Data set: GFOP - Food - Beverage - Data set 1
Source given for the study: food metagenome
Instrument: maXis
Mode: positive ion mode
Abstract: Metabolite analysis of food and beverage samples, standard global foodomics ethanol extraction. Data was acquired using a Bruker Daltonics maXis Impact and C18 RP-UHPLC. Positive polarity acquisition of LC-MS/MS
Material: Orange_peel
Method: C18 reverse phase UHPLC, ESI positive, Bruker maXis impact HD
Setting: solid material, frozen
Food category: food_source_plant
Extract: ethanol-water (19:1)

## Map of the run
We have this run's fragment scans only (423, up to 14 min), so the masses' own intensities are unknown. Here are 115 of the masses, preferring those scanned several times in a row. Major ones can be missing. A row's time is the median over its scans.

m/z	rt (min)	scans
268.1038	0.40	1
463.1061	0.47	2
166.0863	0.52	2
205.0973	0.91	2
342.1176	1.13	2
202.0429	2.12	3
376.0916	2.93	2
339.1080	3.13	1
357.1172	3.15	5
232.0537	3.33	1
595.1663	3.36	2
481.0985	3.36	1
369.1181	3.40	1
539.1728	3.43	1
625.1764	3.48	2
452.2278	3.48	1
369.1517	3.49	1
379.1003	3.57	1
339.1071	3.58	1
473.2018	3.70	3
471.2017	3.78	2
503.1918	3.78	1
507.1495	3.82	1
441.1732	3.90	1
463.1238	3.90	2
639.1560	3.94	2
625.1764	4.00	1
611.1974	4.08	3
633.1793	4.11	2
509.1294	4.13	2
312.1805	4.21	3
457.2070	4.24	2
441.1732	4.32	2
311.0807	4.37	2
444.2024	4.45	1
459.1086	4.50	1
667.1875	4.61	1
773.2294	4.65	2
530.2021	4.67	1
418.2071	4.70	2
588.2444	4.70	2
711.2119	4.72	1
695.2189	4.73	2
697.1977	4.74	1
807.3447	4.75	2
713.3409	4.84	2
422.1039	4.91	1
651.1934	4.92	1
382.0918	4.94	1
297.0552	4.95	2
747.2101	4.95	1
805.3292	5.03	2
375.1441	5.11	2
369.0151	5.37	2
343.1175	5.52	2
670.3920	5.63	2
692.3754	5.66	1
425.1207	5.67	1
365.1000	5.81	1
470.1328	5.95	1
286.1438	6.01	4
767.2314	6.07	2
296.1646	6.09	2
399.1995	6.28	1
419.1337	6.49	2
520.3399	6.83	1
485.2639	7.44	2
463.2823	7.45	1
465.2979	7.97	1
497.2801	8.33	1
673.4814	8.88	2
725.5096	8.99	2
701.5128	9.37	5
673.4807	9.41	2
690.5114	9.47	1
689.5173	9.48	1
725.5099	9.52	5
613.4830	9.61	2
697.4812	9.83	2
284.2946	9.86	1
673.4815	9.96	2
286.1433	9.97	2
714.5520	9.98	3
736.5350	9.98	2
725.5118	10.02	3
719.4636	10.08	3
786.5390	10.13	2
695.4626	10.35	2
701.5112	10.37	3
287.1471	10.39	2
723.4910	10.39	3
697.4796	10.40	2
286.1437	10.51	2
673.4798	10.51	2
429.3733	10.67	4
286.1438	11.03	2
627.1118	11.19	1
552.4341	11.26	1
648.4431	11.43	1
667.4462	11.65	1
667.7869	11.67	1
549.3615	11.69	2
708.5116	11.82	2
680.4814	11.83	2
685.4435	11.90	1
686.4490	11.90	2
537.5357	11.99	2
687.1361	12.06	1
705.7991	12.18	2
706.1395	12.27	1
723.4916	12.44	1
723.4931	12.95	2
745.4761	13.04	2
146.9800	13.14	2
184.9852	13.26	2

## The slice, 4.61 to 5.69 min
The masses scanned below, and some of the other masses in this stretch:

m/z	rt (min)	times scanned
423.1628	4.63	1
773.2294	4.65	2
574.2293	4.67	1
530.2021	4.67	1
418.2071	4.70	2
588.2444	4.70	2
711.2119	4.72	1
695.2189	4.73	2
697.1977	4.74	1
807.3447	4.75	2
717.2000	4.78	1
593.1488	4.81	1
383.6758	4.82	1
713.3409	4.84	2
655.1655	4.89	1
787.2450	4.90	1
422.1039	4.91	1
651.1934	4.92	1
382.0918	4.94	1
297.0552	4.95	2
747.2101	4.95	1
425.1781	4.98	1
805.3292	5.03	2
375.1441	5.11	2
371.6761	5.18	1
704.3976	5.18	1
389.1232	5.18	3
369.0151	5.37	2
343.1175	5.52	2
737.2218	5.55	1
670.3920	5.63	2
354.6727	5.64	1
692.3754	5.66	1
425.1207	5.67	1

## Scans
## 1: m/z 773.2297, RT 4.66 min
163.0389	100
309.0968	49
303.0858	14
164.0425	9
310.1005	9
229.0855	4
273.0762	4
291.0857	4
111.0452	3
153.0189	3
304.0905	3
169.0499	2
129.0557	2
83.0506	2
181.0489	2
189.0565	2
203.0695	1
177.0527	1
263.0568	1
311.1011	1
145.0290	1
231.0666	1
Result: [M+H]+ of C37H40O18; a weak lead is COc1ccc(C2CC(=O)c3c(O)cc(OC4OC(COC5OC(C)C(O)C(O)C5O)C(O)C(OC(=O)C=Cc5ccc(O)c(O)c5)C4O)cc3O2)cc1O or something close to it.
Annotated peaks: 163.0389 C9H7O3+ | 229.0855 C14H13O3+ | 273.0762 C15H13O5+ | 303.0858 C16H15O6+ | 309.0968 C15H17O7+

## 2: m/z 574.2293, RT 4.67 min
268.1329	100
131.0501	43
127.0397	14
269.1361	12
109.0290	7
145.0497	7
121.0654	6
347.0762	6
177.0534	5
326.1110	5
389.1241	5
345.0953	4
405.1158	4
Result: Best ion formula, uncertain: C29H36NO11+.
Annotated peaks: 109.0290 C6H5O2+ | 121.0654 C8H9O+ | 127.0397 C6H7O3+ | 131.0501 C9H7O+ | 145.0497 C6H9O4+ | 268.1329 C17H18NO2+ | 347.0762 C17H15O8+ | 389.1241 C20H21O8+

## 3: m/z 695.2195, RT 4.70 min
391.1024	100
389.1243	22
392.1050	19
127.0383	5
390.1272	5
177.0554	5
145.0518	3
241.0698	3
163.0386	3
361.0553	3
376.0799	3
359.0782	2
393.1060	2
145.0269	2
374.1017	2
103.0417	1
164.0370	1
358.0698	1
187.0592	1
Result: Best ion formula, uncertain: C32H39O17+. This scan alone may not settle the call.
Annotated peaks: 127.0383 C6H7O3+ | 177.0554 C10H9O3+ | 389.1243 C20H21O8+ | 391.1024 C19H19O9+

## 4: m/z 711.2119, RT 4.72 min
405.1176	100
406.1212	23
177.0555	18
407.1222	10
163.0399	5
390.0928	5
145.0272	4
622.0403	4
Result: C32H39O18+; most likely C32H38O18 as [M+H]+. No structure assigned.
Annotated peaks: 163.0399 C9H7O3+ | 177.0555 C10H9O3+ | 405.1176 C20H21O9+

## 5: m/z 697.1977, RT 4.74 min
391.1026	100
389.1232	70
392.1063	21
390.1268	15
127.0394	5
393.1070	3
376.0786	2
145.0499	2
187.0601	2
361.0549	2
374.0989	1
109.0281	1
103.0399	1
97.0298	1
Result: [M+H]+ of C31H36O18; a weak lead is COc1cc(-c2oc3c(OC)c(O)c(OC)c(OC)c3c(=O)c2OC2OC(COC(=O)CC(C)(O)CC(=O)O)C(O)C(O)C2O)ccc1O or something close to it.
Annotated peaks: 127.0394 C6H7O3+ | 389.1232 C20H21O8+ | 391.1026 C19H19O9+
Candidates for C31H36O18 [M+H]+, with the chance of each: COc1cc(-c2oc3c(OC)c(O)c(OC)c(OC)c3c(=O)c2OC2OC(COC(=O)CC(C)(O)CC(=O)O)C(O)C(O)C2O)ccc1O 0.17 | not listed 0.83

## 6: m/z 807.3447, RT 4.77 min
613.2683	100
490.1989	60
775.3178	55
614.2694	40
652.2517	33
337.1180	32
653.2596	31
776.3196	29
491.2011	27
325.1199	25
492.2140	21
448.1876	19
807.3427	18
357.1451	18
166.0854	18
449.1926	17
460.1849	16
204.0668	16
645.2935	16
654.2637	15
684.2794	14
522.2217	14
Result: [M+H]+ of C41H50N4O13; a weak lead is C=CC1=C(C)C(Cc2[nH]c(C3c4[nH]c(Cc5[nH]c(C=O)c(C)c5CCOC5OC(CO)C(O)C(O)C5O)c(C)c4C(=O)C3C(=O)OC)c(CCC(=O)O)c2C)NC1=O or something close to it. Likely class: Tetrapyrroles and derivatives.
Annotated peaks: 166.0854 C9H12NO2+ | 325.1199 C21H15N3O+• | 337.1180 C19H17N2O4+ | 357.1451 C19H21N2O5+ | 448.1876 C25H26N3O5+ | 449.1926 C22H29N2O8+ | 492.2140 C27H30N3O6+ | 645.2935 C35H41N4O8+ | 653.2596 C35H41O12+ | 775.3178 C40H47N4O12+ | 807.3427 C41H51N4O13+ precursor

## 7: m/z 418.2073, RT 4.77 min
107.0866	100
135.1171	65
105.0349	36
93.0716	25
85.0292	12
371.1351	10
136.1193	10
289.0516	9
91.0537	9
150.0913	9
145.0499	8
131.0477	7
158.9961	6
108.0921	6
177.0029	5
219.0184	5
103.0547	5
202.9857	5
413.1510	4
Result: C19H32NO9+; most likely C19H28O9 as [M+NH4]+. No structure assigned. Another ion of the same compound would help confirm this.
Annotated peaks: 85.0292 C4H5O2+ | 91.0537 C7H7+ | 103.0547 C8H7+ | 107.0866 C8H11+ | 135.1171 C10H15+ | 145.0499 C6H9O4+ | 150.0913 C9H12NO+ | 177.0029 C5H5O7+

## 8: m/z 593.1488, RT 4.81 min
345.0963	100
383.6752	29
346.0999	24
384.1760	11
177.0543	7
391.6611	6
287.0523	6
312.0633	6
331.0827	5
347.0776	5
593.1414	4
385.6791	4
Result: C27H29O15+; most likely C27H28O15 as [M+H]+. No structure assigned. Likely class: Flavonoids.
Annotated peaks: 177.0543 C10H9O3+ | 331.0827 C17H15O7+ | 345.0963 C18H17O7+ | 347.0776 C17H15O8+

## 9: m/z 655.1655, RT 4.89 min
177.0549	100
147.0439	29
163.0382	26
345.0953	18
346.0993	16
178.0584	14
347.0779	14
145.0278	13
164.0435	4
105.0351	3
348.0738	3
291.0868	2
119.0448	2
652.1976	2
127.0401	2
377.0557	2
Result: Best ion formula, uncertain: C32H31O15+.
Annotated peaks: 145.0278 C9H5O2+ | 147.0439 C9H7O2+ | 163.0382 C9H7O3+ | 177.0549 C10H9O3+ | 346.0993 C25H14O2+•

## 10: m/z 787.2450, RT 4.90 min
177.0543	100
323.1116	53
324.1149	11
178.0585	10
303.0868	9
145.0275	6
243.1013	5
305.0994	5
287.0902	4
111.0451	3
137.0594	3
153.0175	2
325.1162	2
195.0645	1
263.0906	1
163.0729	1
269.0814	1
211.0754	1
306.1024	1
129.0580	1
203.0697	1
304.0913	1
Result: The ion is C38H43O18+. Likely class: Flavonoids.
Annotated peaks: 145.0275 C9H5O2+ | 177.0543 C10H9O3+ | 243.1013 C15H15O3+ | 303.0868 C16H15O6+ | 323.1116 C16H19O7+

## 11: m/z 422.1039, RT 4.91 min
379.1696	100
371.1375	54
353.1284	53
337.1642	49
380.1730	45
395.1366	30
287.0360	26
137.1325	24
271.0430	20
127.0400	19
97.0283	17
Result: Fragments with one fitting formula: 137.1325 C10H17+, 97.0283 C5H5O2+.

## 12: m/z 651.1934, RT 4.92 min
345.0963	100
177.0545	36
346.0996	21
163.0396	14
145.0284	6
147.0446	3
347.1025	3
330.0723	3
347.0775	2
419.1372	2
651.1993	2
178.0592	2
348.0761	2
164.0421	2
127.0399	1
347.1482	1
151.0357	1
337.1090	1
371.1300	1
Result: The ion is C30H35O16+. Likely class: Flavonoids.
Annotated peaks: 145.0284 C9H5O2+ | 163.0396 C9H7O3+ | 177.0545 C10H9O3+ | 345.0963 C18H17O7+ | 651.1993 C30H35O16+ precursor

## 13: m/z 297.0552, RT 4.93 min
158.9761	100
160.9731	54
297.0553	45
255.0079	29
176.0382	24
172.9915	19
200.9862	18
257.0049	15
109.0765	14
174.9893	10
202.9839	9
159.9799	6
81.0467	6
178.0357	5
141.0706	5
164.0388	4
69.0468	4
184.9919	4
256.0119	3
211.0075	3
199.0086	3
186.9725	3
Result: C14H14Cl2N2O, seen as [M+H]+. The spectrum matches imazalil, C=CCOC(Cn1ccnc1)c1ccc(Cl)cc1Cl (MSI level 2). Isomers are not excluded. (Benzene and substituted derivatives).
Annotated peaks: 109.0765 C6H9N2+ | 141.0706 C11H9+ | 158.9761 C7H5Cl2+ | 172.9915 C8H7Cl2+ | 176.0382 C11H9Cl+• | 184.9919 C9H7Cl2+ | 199.0086 C10H9Cl2+ | 200.9862 C9H7Cl2O+ | 211.0075 C11H9Cl2+ | 255.0079 C11H9Cl2N2O+ | 297.0553 C14H15Cl2N2O+ precursor

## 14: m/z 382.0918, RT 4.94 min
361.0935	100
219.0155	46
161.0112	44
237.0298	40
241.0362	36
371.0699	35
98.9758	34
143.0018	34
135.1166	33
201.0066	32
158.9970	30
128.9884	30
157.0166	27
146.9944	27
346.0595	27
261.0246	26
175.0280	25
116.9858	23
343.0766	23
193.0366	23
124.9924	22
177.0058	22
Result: Fragments with one fitting formula: 135.1166 C10H15+.

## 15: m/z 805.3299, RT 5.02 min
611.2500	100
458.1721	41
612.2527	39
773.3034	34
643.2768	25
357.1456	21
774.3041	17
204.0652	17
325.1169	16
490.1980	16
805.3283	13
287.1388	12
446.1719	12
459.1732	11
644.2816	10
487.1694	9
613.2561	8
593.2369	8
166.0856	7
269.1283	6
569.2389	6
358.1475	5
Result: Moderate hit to Ep-PxB-5, C=CC1=C(C)C(=Cc2[nH]c(C3c4[nH]c(Cc5[nH]c(C=O)c(C)c5CCOC5OC(CO)C(O)C(O)C5O)c(C)c4C(=O)C3C(=O)OC)c(CCC(=O)O)c2C)NC1=O; C41H48N4O13 as [M+H]+. The formula is firmer than the structure.
Annotated peaks: 166.0856 C9H12NO2+ | 204.0652 C11H10NO3+ | 269.1283 C16H17N2O2+ | 287.1388 C16H19N2O3+ | 325.1169 C15H19NO7+• | 357.1456 C19H21N2O5+ | 446.1719 C25H24N3O5+ | 458.1721 C26H24N3O5+ | 490.1980 C27H28N3O6+ | 643.2768 C35H39N4O8+ | 773.3034 C40H45N4O12+ | 805.3283 C41H49N4O13+ precursor

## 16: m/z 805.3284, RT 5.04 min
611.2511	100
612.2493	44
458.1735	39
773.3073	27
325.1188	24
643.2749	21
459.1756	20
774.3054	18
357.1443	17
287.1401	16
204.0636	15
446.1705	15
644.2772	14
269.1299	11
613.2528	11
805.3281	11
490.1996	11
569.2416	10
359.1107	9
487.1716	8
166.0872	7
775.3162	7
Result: [M+H]+ of C41H48N4O13; a weak lead is Ep-PxB-5, C=CC1=C(C)C(=Cc2[nH]c(C3c4[nH]c(Cc5[nH]c(C=O)c(C)c5CCOC5OC(CO)C(O)C(O)C5O)c(C)c4C(=O)C3C(=O)OC)c(CCC(=O)O)c2C)NC1=O or something close to it. Likely class: Tetrapyrroles and derivatives.
Annotated peaks: 166.0872 C9H12NO2+ | 287.1401 C16H19N2O3+ | 325.1188 C18H17N2O4+ | 357.1443 C19H21N2O5+ | 446.1705 C25H24N3O5+ | 459.1756 C23H27N2O8+ | 487.1716 C24H27N2O9+ | 612.2493 C38H34N3O5+ | 644.2772 C39H38N3O6+ | 775.3162 C40H47N4O12+ | 805.3281 C41H49N4O13+ precursor

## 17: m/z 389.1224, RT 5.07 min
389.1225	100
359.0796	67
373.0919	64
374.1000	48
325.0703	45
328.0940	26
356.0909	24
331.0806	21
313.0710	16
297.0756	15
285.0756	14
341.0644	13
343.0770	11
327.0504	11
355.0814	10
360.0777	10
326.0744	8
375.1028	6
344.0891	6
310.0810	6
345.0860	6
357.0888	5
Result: The ion is C20H21O8+. Likely class: Flavonoids.
Annotated peaks: 285.0756 C16H13O5+ | 297.0756 C17H13O5+ | 313.0710 C17H13O6+ | 325.0703 C18H13O6+ | 327.0504 C17H11O7+ | 328.0940 C18H16O6+• | 331.0806 C17H15O7+ | 341.0644 C18H13O7+ | 355.0814 C19H15O7+ | 373.0919 C19H17O8+ | 374.1000 C19H18O8+• | 389.1225 C20H21O8+ precursor

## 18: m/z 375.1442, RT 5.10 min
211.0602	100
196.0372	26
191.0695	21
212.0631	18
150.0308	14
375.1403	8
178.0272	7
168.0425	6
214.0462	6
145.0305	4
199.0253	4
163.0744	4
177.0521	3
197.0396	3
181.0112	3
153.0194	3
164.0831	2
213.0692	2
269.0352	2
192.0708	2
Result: C20H23O7+; most likely C20H22O7 as [M+H]+. No structure assigned.
Annotated peaks: 150.0308 C8H6O3+• | 191.0695 C11H11O3+ | 196.0372 C9H8O5+• | 211.0602 C10H11O5+ | 375.1403 C20H23O7+ precursor

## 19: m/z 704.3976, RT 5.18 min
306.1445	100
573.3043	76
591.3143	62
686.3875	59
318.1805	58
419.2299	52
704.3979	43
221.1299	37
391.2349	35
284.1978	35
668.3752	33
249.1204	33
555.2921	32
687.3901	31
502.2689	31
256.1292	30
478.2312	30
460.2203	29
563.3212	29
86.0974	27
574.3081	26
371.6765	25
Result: C34H54N7O9+; most likely C34H53N7O9 as [M+H]+. No structure assigned. Likely class: Carboxylic acids and derivatives.
Annotated peaks: 86.0974 C5H12N+ | 256.1292 C11H18N3O4+ | 284.1978 C14H26N3O3+ | 306.1445 C15H20N3O4+ | 318.1805 C17H24N3O3+ | 391.2349 C20H31N4O4+ | 419.2299 C21H31N4O5+ | 460.2203 C22H30N5O6+ | 502.2689 C27H38N2O7+• | 555.2921 C28H39N6O6+ | 591.3143 C28H43N6O8+ | 668.3752 C34H50N7O7+ | 686.3875 C34H52N7O8+ | 704.3979 C34H54N7O9+ precursor

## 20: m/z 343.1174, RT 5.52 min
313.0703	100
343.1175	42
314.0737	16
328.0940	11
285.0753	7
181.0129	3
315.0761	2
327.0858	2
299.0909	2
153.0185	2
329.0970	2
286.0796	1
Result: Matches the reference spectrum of 6-Demethoxytangeretin. Formula C19H18O6, ion [M+H]+, structure COc1ccc(-c2cc(=O)c3c(OC)cc(OC)c(OC)c3o2)cc1. Class: Phenylpropanoids and polyketides / Flavonoids.
Annotated peaks: 153.0185 C7H5O4+ | 181.0129 C8H5O5+ | 285.0753 C16H13O5+ | 299.0909 C17H15O5+ | 313.0703 C17H13O6+ | 327.0858 C18H15O6+ | 328.0940 C18H16O6+• | 343.1175 C19H19O6+ precursor

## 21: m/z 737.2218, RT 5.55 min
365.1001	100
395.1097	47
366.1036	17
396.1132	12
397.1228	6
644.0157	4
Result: Candidate ion formulas, none certain: C27H42N2NaO20+ 0.09.

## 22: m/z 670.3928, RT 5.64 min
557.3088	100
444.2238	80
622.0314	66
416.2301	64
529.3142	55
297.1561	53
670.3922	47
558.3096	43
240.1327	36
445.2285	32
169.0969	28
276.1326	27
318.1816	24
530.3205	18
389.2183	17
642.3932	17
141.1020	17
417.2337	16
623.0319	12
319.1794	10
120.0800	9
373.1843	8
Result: C34H52N7O7+; most likely C34H51N7O7 as [M+H]+. No structure assigned. Likely class: Carboxylic acids and derivatives.
Annotated peaks: 120.0800 C8H10N+ | 141.1020 C7H13N2O+ | 169.0969 C8H13N2O2+ | 297.1561 C13H21N4O4+ | 318.1816 C17H24N3O3+ | 389.2183 C20H29N4O4+ | 416.2301 C21H30N5O4+ | 444.2238 C22H30N5O5+ | 557.3088 C28H41N6O6+ | 670.3922 C34H52N7O7+ precursor

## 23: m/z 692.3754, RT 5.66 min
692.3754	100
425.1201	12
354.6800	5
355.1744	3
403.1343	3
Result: Comes out with scan 22, and together they fit one molecule, C34H51N7O7, as [M+H]+ there and [M+Na]+ here. So this ion is probably C34H51N7NaO7+.
Annotated peaks: 403.1343 C15H20N6NaO6+ | 425.1201 C19H17N6O6+ | 692.3754 C34H51N7NaO7+ precursor

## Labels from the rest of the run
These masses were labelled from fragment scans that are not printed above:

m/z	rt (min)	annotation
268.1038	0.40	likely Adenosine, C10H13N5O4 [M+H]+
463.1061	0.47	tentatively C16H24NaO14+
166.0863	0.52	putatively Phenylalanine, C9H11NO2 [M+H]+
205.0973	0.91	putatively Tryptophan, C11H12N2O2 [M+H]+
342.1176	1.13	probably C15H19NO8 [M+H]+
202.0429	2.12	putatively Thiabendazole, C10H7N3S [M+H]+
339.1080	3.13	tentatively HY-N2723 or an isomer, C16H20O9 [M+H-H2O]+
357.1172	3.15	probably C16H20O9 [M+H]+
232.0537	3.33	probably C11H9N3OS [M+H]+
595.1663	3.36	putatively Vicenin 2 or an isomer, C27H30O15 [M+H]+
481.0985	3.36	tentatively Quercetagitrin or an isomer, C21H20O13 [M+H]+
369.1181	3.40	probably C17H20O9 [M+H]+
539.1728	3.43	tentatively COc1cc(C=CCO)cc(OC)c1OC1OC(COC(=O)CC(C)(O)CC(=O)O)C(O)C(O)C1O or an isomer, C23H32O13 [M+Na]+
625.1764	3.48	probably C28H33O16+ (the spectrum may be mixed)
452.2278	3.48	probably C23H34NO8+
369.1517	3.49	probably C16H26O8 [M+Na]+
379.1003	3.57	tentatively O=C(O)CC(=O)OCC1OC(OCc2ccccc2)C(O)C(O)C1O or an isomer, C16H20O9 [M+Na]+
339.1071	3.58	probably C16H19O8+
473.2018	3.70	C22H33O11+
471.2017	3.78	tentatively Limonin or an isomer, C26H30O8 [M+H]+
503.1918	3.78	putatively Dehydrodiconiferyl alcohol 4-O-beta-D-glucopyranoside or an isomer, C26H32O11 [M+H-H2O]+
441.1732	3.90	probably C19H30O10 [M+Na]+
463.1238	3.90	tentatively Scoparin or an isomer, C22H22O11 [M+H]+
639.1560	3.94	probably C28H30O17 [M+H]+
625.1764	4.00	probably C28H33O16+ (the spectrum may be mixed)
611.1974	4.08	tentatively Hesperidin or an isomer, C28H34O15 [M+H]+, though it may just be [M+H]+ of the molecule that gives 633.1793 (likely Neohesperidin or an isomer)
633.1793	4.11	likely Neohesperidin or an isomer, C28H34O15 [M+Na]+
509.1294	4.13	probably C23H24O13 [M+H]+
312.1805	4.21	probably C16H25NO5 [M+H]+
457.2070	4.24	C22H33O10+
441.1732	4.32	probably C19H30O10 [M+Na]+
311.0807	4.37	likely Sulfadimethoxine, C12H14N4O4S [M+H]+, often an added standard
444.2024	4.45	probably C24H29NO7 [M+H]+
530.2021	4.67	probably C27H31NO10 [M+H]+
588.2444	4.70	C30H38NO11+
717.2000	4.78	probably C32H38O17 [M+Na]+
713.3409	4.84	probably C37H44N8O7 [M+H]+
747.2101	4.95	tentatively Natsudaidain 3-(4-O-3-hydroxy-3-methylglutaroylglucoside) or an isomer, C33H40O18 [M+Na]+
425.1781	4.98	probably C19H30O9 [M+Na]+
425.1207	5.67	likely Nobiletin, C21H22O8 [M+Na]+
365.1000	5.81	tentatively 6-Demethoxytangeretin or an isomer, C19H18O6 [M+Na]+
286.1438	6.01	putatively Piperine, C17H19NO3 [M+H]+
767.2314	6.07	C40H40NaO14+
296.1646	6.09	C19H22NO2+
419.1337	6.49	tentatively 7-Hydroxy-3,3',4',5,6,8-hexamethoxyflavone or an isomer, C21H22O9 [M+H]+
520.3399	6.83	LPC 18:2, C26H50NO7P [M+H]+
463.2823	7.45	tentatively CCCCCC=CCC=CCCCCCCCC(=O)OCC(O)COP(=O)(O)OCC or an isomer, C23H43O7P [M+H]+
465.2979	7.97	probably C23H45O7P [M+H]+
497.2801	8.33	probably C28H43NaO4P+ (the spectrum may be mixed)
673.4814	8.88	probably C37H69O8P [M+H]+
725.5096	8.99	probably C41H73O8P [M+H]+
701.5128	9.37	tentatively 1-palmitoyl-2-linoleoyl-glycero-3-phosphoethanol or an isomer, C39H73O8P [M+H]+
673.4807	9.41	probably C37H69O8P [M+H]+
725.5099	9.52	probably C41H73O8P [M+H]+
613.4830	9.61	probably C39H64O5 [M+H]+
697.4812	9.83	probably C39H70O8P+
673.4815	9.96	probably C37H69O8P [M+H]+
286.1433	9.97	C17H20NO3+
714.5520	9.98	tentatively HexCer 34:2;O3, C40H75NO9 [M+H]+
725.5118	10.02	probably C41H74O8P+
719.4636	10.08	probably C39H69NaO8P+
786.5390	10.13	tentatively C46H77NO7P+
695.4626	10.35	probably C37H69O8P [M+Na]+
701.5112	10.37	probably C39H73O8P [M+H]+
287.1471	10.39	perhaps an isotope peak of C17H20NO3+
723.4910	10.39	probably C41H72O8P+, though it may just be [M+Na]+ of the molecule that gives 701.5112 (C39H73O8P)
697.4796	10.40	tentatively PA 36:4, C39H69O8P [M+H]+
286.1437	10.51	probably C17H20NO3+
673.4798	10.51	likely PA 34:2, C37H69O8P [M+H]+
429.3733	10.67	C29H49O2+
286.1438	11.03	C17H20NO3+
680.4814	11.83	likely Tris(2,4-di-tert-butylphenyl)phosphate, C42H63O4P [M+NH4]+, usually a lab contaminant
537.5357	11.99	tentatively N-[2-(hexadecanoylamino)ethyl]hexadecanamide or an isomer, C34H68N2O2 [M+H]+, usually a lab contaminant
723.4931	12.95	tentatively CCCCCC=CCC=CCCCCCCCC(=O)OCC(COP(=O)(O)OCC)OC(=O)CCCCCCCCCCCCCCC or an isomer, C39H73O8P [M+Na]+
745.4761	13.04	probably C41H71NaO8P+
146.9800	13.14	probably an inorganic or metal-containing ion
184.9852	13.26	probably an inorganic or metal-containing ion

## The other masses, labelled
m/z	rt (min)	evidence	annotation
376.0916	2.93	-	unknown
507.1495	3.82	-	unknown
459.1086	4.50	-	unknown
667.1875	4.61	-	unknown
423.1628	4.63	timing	probably [M+Na]+ of the molecule that gives 418.2071 (C19H28O9)
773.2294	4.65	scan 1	tentatively COc1ccc(C2CC(=O)c3c(O)cc(OC4OC(COC5OC(C)C(O)C(O)C5O)C(O)C(OC(=O)C=Cc5ccc(O)c(O)c5)C4O)cc3O2)cc1O or an isomer, C37H40O18 [M+H]+
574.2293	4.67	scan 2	tentatively C29H36NO11+
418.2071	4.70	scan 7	probably C19H28O9 [M+NH4]+
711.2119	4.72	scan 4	probably C32H38O18 [M+H]+
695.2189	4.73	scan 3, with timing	probably [M+H]+ of the molecule that gives 717.2000 (C32H38O17)
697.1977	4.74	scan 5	tentatively COc1cc(-c2oc3c(OC)c(O)c(OC)c(OC)c3c(=O)c2OC2OC(COC(=O)CC(C)(O)CC(=O)O)C(O)C(O)C2O)ccc1O or an isomer, C31H36O18 [M+H]+
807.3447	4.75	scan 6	tentatively C=CC1=C(C)C(Cc2[nH]c(C3c4[nH]c(Cc5[nH]c(C=O)c(C)c5CCOC5OC(CO)C(O)C(O)C5O)c(C)c4C(=O)C3C(=O)OC)c(CCC(=O)O)c2C)NC1=O or an isomer, C41H50N4O13 [M+H]+
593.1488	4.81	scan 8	probably C27H28O15 [M+H]+
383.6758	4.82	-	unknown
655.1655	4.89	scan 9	tentatively C32H31O15+
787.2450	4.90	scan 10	C38H43O18+
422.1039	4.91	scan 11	unknown
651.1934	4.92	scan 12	C30H35O16+
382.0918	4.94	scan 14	unknown
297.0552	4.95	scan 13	putatively imazalil, C14H14Cl2N2O [M+H]+
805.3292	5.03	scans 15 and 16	tentatively Ep-PxB-5 or an isomer, C41H48N4O13 [M+H]+
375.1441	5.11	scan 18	probably C20H22O7 [M+H]+
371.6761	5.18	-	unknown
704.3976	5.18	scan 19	probably C34H53N7O9 [M+H]+
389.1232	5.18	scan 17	C20H21O8+
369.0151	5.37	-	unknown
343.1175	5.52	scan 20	putatively 6-Demethoxytangeretin, C19H18O6 [M+H]+
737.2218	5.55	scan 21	unknown
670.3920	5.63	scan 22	probably C34H51N7O7 [M+H]+
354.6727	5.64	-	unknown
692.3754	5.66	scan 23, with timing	probably [M+Na]+ of the molecule that gives 670.3920 (C34H51N7O7)
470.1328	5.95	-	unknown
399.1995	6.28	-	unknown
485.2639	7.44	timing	probably [M+Na]+ of the molecule that gives 463.2823 (tentatively CCCCCC=CCC=CCCCCCCCC(=O)OCC(O)COP(=O)(O)OCC or an isomer)
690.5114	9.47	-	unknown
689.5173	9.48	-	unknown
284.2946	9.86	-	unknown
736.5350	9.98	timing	probably [M+Na]+ of the molecule that gives 714.5520 (tentatively HexCer 34:2;O3)
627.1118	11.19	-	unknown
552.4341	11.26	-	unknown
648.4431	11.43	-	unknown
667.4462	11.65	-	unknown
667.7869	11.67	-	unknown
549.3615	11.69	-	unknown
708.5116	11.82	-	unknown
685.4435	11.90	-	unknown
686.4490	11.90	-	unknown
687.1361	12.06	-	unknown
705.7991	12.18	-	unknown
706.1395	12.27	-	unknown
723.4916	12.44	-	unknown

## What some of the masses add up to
- At 4.70 min, 2 masses probably come from one molecule, C19H28O9: 418.2071 [M+NH4]+ and 423.1628 [M+Na]+.
- At 4.78 min, 2 masses probably come from one molecule, C32H38O17: 717.2000 [M+Na]+ and 695.2189 [M+H]+.
- At 5.63 min, 2 masses probably come from one molecule, C34H51N7O7: 670.3920 [M+H]+ and 692.3754 [M+Na]+.
- At 7.45 min, 2 masses probably come from one molecule, tentatively CCCCCC=CCC=CCCCCCCCC(=O)OCC(O)COP(=O)(O)OCC or an isomer (C23H43O7P): 463.2823 [M+H]+ and 485.2639 [M+Na]+.
- At 9.98 min, 2 masses probably come from one molecule, tentatively HexCer 34:2;O3 (C40H75NO9): 714.5520 [M+H]+ and 736.5350 [M+Na]+.